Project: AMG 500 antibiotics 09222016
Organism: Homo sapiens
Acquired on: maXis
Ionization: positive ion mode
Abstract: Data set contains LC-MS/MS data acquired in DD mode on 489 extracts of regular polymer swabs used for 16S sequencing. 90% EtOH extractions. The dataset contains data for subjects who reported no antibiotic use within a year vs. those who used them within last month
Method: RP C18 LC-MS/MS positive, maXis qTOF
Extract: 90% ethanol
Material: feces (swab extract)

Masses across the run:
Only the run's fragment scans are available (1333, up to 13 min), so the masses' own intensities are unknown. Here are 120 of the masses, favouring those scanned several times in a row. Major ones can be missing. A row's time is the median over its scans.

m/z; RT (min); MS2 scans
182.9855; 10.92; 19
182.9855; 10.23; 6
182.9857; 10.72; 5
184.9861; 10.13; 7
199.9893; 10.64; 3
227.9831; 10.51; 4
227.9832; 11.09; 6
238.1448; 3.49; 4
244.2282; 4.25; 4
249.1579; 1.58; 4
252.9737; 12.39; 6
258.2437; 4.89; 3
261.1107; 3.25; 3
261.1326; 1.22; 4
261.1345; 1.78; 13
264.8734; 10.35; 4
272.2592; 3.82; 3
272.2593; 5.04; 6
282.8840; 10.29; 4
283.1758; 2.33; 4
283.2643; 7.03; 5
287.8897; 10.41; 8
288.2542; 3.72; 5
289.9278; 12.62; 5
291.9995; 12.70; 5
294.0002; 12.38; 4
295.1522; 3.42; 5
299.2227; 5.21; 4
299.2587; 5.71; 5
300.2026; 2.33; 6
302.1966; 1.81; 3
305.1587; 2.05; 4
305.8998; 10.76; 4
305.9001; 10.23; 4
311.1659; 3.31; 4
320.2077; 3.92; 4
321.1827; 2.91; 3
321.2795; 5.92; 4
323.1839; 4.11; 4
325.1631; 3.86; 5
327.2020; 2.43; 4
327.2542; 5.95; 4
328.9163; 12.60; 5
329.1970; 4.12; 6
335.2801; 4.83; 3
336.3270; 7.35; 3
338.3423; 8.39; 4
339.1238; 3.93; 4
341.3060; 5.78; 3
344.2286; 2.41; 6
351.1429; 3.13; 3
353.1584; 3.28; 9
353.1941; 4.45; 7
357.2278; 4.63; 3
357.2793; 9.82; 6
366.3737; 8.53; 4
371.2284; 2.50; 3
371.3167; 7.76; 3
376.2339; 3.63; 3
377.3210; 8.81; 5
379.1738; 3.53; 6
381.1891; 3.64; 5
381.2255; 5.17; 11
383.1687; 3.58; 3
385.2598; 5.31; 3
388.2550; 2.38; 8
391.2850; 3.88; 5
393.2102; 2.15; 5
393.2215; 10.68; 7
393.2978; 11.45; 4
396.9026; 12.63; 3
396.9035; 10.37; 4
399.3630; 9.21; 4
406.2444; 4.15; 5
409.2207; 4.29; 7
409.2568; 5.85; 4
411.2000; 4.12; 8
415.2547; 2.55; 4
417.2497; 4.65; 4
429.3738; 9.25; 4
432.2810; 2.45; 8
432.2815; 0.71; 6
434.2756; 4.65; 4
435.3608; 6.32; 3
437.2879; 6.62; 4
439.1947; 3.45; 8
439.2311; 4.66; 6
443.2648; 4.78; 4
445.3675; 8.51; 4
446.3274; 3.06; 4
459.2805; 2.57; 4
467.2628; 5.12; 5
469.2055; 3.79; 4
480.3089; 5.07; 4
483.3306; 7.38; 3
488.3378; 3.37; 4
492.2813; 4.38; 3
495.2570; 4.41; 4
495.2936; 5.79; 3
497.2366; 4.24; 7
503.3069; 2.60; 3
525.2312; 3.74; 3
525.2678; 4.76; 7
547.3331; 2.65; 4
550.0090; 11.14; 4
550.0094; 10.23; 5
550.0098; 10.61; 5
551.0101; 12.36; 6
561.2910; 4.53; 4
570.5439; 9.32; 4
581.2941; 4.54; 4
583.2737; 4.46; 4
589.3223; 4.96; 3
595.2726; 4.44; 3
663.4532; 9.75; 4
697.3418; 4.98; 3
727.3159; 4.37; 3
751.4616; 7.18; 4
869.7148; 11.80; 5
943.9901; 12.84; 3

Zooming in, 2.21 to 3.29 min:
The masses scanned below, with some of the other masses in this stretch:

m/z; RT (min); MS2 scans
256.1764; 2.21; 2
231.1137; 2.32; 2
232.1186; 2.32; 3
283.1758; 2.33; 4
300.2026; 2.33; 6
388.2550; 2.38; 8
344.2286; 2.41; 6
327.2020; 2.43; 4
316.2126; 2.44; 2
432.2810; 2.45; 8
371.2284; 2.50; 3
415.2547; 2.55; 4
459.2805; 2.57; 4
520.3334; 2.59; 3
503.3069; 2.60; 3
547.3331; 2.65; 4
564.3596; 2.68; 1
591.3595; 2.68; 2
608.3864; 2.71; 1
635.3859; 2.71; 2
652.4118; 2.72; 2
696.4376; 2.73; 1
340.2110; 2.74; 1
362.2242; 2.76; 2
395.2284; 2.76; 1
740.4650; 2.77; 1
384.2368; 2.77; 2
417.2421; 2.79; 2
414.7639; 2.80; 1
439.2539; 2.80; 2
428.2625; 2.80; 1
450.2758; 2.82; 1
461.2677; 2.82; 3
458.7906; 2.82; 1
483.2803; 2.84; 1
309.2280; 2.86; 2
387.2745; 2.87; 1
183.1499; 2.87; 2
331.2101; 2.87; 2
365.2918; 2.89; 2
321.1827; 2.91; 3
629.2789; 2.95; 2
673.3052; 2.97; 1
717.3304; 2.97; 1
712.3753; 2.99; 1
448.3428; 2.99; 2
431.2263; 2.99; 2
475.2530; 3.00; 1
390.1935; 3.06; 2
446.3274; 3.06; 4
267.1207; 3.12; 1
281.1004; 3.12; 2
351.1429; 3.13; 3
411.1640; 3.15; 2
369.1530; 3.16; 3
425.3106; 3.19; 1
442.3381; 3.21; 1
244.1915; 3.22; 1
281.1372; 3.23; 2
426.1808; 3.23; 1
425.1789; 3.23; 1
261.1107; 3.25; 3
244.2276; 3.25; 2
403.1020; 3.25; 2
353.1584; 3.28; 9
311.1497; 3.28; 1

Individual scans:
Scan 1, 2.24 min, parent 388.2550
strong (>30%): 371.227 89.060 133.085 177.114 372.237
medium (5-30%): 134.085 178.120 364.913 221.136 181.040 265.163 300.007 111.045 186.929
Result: [M+NH4]+ of C16H34O9, probably Octaethylene glycol, OCCOCCOCCOCCOCCOCCOCCOCCO. (p = 0.83).
Peak formulas, by exact mass: 89.060 = C4H9O2+ (piece *CCOCCO) | 133.085 = C6H13O3+ (piece *CCOCCOCCO) | 371.227 = C16H35O9+
Structure candidates for C16H34O9 [M+NH4]+, most likely first: Octaethylene glycol, OCCOCCOCCOCCOCCOCCOCCOCCO 83% | none of these 17%

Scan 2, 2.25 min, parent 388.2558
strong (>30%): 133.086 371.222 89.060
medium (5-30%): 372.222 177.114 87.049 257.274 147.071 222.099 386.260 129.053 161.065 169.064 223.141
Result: Best ion formula, uncertain: C16H38NO9+.

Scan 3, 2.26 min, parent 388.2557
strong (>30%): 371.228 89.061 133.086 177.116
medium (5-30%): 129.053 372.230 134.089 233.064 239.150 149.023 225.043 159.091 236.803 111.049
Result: [M+NH4]+ of C16H34O9, probably Octaethylene glycol, OCCOCCOCCOCCOCCOCCOCCOCCO.

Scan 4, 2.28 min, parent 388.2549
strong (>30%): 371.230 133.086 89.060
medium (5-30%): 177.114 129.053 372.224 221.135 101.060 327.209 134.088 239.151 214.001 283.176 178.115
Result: Best ion formula, uncertain: C16H38NO9+. A better scan would help confirm this. (p = 0.71).
Peak formulas, by exact mass: 89.060 = C4H9O2+ | 101.060 = C5H9O2+ | 133.086 = C6H13O3+ | 177.114 = C11H15NO+• | 283.176 = C12H27O7+ | 372.224 = C15H34NO9+

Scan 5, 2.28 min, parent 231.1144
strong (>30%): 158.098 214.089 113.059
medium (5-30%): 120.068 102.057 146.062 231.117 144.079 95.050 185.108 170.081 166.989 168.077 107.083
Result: Best ion formula, uncertain: C13H15N2O2+.

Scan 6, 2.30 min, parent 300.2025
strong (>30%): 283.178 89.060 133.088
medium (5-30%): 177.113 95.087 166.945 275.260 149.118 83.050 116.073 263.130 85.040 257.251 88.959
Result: Best ion formula, uncertain: C12H30NO7+. A better scan would help confirm this.

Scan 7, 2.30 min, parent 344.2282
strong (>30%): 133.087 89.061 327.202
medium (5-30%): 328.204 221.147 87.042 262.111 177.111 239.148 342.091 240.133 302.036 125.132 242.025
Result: Tentatively heptaethylene glycol, OCCOCCOCCOCCOCCOCCOCCO (C14H30O8, [M+NH4]+). Some main peaks are unassigned, so the spectrum may be mixed.

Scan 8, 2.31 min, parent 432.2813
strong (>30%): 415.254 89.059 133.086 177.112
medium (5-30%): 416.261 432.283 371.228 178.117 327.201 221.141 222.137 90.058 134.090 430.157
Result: [M+NH4]+ of C18H38O10, probably Nonaethylene glycol, OCCOCCOCCOCCOCCOCCOCCOCCOCCO. (p = 0.84). Class: Organooxygen compounds.
Peak formulas, by exact mass: 89.059 = C4H9O2+ (piece *CCOCCO) | 133.086 = C6H13O3+ (piece *CCOCCOCCO) | 177.112 = C8H17O4+ (piece *CCOCCOCCOCCO) | 327.201 = C14H31O8+ (piece *OCCOCCOCCOCCOCCOCCOCCO) | 371.228 = C16H35O9+ (piece *OCCOCCOCCOCCOCCOCCOCCOCCO) | 415.254 = C18H39O10+ | 432.283 = C18H42NO10+ precursor
Structure candidates for C18H38O10 [M+NH4]+, most likely first: Nonaethylene glycol, OCCOCCOCCOCCOCCOCCOCCOCCOCCO 84% | none of these 16%

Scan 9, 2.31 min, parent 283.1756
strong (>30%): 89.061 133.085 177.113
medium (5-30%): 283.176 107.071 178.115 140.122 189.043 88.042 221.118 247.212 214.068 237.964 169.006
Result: Ion formula C12H27O7+; adduct and structure open.

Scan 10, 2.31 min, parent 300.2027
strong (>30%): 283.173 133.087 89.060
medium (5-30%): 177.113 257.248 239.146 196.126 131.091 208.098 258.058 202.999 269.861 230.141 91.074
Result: Best ion formula, uncertain: C12H30NO7+. A better scan would help confirm this.

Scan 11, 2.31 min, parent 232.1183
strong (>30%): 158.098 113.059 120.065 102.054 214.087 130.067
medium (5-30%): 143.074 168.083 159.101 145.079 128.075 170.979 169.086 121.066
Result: Best ion formula, uncertain: C10H18NO5+.

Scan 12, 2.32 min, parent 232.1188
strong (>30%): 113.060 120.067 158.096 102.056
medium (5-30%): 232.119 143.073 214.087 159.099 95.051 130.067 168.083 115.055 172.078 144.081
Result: Best ion formula, uncertain: C10H18NO5+.

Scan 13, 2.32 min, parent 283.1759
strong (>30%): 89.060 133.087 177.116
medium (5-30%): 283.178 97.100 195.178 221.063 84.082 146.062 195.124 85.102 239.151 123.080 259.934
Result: Best ion formula, uncertain: C12H27O7+. A better scan would help confirm this.

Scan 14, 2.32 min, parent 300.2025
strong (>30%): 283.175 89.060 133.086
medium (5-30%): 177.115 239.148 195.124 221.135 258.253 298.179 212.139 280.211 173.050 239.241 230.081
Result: Tentatively Hexaethylene glycol, OCCOCCOCCOCCOCCOCCO (C12H26O7, [M+NH4]+). A better scan would help confirm this. (p = 0.54).
Peak formulas, by exact mass: 89.060 = C4H9O2+ | 133.086 = C6H13O3+ | 283.175 = C12H27O7+
Structure candidates for C12H26O7 [M+NH4]+, most likely first: Hexaethylene glycol, OCCOCCOCCOCCOCCOCCO 54% | none of these 46%

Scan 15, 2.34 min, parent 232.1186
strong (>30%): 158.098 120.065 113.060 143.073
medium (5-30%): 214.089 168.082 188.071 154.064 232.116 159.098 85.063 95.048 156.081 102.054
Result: Best ion formula, uncertain: C10H18NO5+. The call may need more than this one scan. Some main peaks are unassigned, so the spectrum may be mixed.

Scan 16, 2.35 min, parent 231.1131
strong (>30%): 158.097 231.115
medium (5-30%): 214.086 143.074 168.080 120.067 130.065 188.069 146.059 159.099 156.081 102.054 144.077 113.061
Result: Precursor loses NH3 to 214.086, C2H5NO2 to 156.081. Tentative formulas, best first: C13H15N2O2+, score 0.91. If right, neutral C13H14N2O2, [M+H]+. Under C13H15N2O2+: assigned ions: 214.086 C13H12NO2+, 168.080 C12H10N+, 158.097 C11H12N+, 156.081 C11H10N+, 130.065 C9H8N+, 113.061 C6H9O2+.

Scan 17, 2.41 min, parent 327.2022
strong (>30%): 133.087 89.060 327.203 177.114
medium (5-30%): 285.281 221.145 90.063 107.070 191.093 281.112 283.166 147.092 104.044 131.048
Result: Elutes with scan 7, and together they fit one molecule, C14H30O8, as [M+NH4]+ there and [M+H]+ here. C14H30O8, seen as [M+H]+; assigned to heptaethylene glycol, OCCOCCOCCOCCOCCOCCOCCO. (p = 1.00). Class: Organooxygen compounds.
Peak formulas, by exact mass: 89.060 = C4H9O2+ (piece *CCOCCO) | 107.070 = C4H11O3+ (piece *OCCOCCO) | 133.087 = C6H13O3+ (piece *CCOCCOCCO) | 327.203 = C14H31O8+ precursor
Structure candidates for C14H30O8 [M+H]+, most likely first: heptaethylene glycol, OCCOCCOCCOCCOCCOCCOCCO 100% | none of these 0%

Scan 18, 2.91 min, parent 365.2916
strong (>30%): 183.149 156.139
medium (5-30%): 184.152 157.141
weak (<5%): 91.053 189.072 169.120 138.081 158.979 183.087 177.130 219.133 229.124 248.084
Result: Ion formula C20H37N4O2+; adduct and structure open. This ion alone may not settle the call. (p = 0.95).
Peak formulas, by exact mass: 183.149 = C10H19N2O+

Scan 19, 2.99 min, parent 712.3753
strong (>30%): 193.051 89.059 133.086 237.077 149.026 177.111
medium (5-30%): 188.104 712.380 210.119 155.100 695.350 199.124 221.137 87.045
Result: Ion formula C32H58NO16+; adduct and structure open. (p = 0.97).
Peak formulas, by exact mass: 87.045 = C4H7O2+ | 89.059 = C4H9O2+ | 133.086 = C6H13O3+ | 177.111 = C8H17O4+ | 237.077 = C12H13O5+ | 695.350 = C32H55O16+ | 712.380 = C32H58NO16+ precursor

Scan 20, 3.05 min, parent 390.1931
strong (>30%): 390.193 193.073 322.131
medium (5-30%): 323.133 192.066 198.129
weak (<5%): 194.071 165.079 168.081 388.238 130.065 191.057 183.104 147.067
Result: [M+H]+ of C22H23N5O2. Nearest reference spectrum Roquefortine C, C=CC(C)(C)C12CC3C(O)=NC(=Cc4cnc[nH]4)C(=O)N3C1Nc1ccccc12; the fit is partial, so an isomer is as likely. Could also be C=CC(C)(C)C12Cc3c(O)nc(Cc4c[nH]cn4)c(=O)n3C1Nc1ccccc12.
Peak formulas, by exact mass: 130.065 = C9H8N+ | 165.079 = C9H11NO2+• | 191.057 = C8H7N4O2+ | 193.073 = C8H9N4O2+ | 194.071 = C12H8N3+ | 198.129 = C14H16N+ | 322.131 = C17H16N5O2+ | 390.193 = C22H24N5O2+ precursor

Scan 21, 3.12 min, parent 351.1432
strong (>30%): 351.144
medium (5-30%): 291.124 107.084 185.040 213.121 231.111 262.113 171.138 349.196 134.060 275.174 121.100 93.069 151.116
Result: Low-mass fragments fit 171.138 C10H19O2+.

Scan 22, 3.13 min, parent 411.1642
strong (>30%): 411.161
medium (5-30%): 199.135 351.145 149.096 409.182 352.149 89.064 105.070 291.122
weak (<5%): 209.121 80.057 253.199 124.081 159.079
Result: Best ion formula, uncertain: C18H28NaO9+. A better scan would help confirm this.

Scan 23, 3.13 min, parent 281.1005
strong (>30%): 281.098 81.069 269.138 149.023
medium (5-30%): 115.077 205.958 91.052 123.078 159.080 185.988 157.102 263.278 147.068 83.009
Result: Best ion formula, uncertain: C12H18NaO6+. A better scan would help confirm this.

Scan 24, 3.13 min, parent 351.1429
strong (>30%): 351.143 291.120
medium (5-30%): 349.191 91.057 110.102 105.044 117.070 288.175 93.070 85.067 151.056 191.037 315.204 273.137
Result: Best ion formula, uncertain: C16H24NaO7+. A better scan would help confirm this.

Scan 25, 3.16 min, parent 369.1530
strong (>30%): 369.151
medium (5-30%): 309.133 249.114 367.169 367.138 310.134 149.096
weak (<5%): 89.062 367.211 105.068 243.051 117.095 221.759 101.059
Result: Best ion formula, uncertain: C16H26NaO8+. (p = 0.61).
Peak formulas, by exact mass: 149.096 = C10H13O+ | 243.051 = C10H11O7+ | 309.133 = C16H21O6+ | 369.151 = C16H26NaO8+ precursor

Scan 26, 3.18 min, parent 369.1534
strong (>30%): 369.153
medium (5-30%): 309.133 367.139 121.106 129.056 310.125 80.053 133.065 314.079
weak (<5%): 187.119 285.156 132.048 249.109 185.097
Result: Best ion formula, uncertain: C16H26NaO8+. A better scan would help confirm this.

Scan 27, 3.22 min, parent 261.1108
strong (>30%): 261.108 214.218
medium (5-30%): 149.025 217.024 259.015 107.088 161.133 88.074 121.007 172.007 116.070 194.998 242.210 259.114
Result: Low-mass fragments fit 116.070 C5H10NO2+.

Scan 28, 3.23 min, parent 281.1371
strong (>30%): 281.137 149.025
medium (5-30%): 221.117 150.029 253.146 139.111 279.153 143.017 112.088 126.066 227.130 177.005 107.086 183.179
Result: Low-mass fragments fit 126.066 C5H8N3O+, 107.086 C8H11+.

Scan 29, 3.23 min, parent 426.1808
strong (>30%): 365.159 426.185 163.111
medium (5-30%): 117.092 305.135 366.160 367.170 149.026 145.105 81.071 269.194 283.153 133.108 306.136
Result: Best ion formula, uncertain: C19H30NaO9+. What was isolated is the M+1 isotope of that ion. (p = 0.69)

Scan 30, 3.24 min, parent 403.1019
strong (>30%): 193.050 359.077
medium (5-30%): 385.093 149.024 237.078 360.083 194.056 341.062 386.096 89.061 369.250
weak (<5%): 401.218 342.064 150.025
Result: Likely formula C20H18O9 ([M+H]+, ion C20H19O9+). A better scan would help confirm this. (p = 0.75).
Peak formulas, by exact mass: 149.024 = C8H5O3+ | 193.050 = C10H9O4+ | 359.077 = C18H15O8+ | 385.093 = C20H17O8+
Structure candidates for C20H18O9 [M+H]+, most likely first: O=C(O)c1ccc(C(=O)OCCOC(=O)c2ccc(C(=O)OCCO)cc2)cc1 25% | O=C(O)c1ccccc1C(=O)OCCOCCOC(=O)c1ccccc1C(=O)O 24% | O=C(O)c1ccccc1C(=O)OC(=O)c1ccccc1C(=O)OCCOCCO 3% | none of these 48%

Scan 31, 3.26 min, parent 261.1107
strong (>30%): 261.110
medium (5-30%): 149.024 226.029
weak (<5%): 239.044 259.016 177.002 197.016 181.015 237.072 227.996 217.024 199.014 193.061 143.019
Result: Best ion formula, uncertain: C13H18NaO4+. A better scan would help confirm this.

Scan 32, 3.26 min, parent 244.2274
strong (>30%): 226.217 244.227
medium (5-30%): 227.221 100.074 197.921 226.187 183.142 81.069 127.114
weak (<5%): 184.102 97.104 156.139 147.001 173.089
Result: Likely formula C14H29NO2 ([M+H]+, ion C14H30NO2+). (p = 0.79).
Peak formulas, by exact mass: 156.139 = C9H18NO+ | 226.217 = C14H28NO+ | 244.227 = C14H30NO2+ precursor

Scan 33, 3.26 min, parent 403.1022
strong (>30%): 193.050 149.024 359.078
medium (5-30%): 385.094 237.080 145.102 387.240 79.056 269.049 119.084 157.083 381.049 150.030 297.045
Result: Best ion formula, uncertain: C20H19O9+. (p = 0.68).
Peak formulas, by exact mass: 145.102 = C11H13+ | 149.024 = C8H5O3+ | 193.050 = C10H9O4+ | 359.078 = C18H15O8+ | 385.094 = C20H17O8+
Structure candidates for C20H18O9 [M+H]+, most likely first: O=C(O)c1ccccc1C(=O)OCCOCCOC(=O)c1ccccc1C(=O)O 21% | O=C(O)c1ccc(C(=O)OCCOC(=O)c2ccc(C(=O)OCCO)cc2)cc1 14% | O=C(O)c1cccc(C(=O)OCCOCCOC(=O)c2ccccc2C(=O)O)c1 3% | none of these 62%

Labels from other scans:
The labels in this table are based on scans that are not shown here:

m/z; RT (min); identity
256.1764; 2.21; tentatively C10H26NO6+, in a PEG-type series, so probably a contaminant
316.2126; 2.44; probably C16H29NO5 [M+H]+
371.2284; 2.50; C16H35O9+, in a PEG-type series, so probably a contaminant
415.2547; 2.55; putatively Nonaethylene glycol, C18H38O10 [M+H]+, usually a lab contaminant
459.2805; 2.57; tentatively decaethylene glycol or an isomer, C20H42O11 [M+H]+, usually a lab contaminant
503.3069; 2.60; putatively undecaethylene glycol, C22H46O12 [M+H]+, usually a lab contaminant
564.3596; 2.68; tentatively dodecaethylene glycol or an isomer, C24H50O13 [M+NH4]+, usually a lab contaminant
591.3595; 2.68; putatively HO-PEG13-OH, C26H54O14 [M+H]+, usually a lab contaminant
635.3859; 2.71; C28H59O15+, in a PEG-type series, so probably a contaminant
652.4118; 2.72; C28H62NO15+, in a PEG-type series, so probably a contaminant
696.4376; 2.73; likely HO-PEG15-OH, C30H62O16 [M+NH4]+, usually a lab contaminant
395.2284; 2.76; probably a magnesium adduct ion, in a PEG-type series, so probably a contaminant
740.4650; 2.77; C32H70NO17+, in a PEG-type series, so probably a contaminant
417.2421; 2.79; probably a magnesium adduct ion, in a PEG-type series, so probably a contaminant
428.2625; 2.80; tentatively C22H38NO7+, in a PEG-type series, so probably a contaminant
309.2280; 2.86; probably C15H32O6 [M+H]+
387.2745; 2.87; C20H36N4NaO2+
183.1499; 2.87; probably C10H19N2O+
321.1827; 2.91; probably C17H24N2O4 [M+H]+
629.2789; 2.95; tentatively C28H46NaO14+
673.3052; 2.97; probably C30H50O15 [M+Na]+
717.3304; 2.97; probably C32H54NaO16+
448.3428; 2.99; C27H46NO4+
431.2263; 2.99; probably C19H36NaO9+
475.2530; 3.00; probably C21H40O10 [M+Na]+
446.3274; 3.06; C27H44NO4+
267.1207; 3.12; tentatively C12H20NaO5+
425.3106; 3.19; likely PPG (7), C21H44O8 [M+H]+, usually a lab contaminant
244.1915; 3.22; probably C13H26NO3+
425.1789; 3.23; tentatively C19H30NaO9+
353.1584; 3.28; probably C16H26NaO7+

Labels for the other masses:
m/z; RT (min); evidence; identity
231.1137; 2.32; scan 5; tentatively C13H15N2O2+
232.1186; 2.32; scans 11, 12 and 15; tentatively C10H18NO5+
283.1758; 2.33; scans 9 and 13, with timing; probably [M+H]+ of the molecule that gives 300.2026 (tentatively Hexaethylene glycol), usually a lab contaminant
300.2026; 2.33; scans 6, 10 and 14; tentatively Hexaethylene glycol, C12H26O7 [M+NH4]+, usually a lab contaminant
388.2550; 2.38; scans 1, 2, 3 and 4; likely Octaethylene glycol, C16H34O9 [M+NH4]+, usually a lab contaminant
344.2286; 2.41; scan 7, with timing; probably [M+NH4]+ of the molecule that gives 327.2020 (heptaethylene glycol), usually a lab contaminant
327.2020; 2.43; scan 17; heptaethylene glycol, C14H30O8 [M+H]+, usually a lab contaminant
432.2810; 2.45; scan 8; likely Nonaethylene glycol, C18H38O10 [M+NH4]+, usually a lab contaminant
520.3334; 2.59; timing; probably [M+NH4]+ of the molecule that gives 503.3069 (putatively undecaethylene glycol), usually a lab contaminant
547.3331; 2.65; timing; probably [M+H]+ of the molecule that gives 564.3596 (tentatively dodecaethylene glycol or an isomer), usually a lab contaminant
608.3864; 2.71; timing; probably [M+NH4]+ of the molecule that gives 591.3595 (putatively HO-PEG13-OH), usually a lab contaminant
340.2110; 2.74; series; probably an ethoxylated polymer, one of a series with steps of C2H4O
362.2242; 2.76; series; probably an ethoxylated polymer, one of a series with steps of C2H4O
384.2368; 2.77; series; probably an ethoxylated polymer, one of a series with steps of C2H4O
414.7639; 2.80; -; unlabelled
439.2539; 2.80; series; probably an ethoxylated polymer, one of a series with steps of C2H4O
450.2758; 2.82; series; probably an ethoxylated polymer, one of a series with steps of C2H4O
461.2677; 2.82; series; probably an ethoxylated polymer, one of a series with steps of C2H4O
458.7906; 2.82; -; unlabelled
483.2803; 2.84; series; probably an ethoxylated polymer, one of a series with steps of C2H4O
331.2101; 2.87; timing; probably [M+Na]+ of the molecule that gives 309.2280 (C15H32O6)
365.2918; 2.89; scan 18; probably C20H37N4O2+
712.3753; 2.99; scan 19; C32H58NO16+
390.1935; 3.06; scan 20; tentatively Roquefortine C or an isomer, C22H23N5O2 [M+H]+
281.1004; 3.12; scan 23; tentatively C12H18NaO6+
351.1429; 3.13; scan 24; tentatively C16H24NaO7+
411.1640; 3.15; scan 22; tentatively C18H28NaO9+
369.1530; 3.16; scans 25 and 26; tentatively C16H26NaO8+
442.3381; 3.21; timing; probably [M+NH4]+ of the molecule that gives 425.3106 (likely PPG (7)), usually a lab contaminant
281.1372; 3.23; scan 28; unlabelled
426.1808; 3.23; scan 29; perhaps an isotope peak of C19H30NaO9+
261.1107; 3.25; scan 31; tentatively C13H18NaO4+
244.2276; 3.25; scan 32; probably C14H29NO2 [M+H]+
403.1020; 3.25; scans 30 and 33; probably C20H18O9 [M+H]+
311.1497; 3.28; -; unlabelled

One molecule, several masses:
- At 2.33 min, 2 masses probably come from one molecule, tentatively Hexaethylene glycol (C12H26O7), usually a lab contaminant: 300.2026 [M+NH4]+ and 283.1758 [M+H]+.
- At 2.43 min, 2 masses probably come from one molecule, heptaethylene glycol (C14H30O8), usually a lab contaminant: 327.2020 [M+H]+ and 344.2286 [M+NH4]+.
- At 2.60 min, 2 masses probably come from one molecule, putatively undecaethylene glycol (C22H46O12), usually a lab contaminant: 503.3069 [M+H]+ and 520.3334 [M+NH4]+.
- At 2.68 min, 2 masses probably come from one molecule, tentatively dodecaethylene glycol or an isomer (C24H50O13), usually a lab contaminant: 564.3596 [M+NH4]+ and 547.3331 [M+H]+.
- At 2.68 min, 2 masses probably come from one molecule, putatively HO-PEG13-OH (C26H54O14), usually a lab contaminant: 591.3595 [M+H]+ and 608.3864 [M+NH4]+.
- At 2.86 min, 2 masses probably come from one molecule, C15H32O6: 309.2280 [M+H]+ and 331.2101 [M+Na]+.
- At 3.19 min, 2 masses probably come from one molecule, likely PPG (7) (C21H44O8), usually a lab contaminant: 425.3106 [M+H]+ and 442.3381 [M+NH4]+.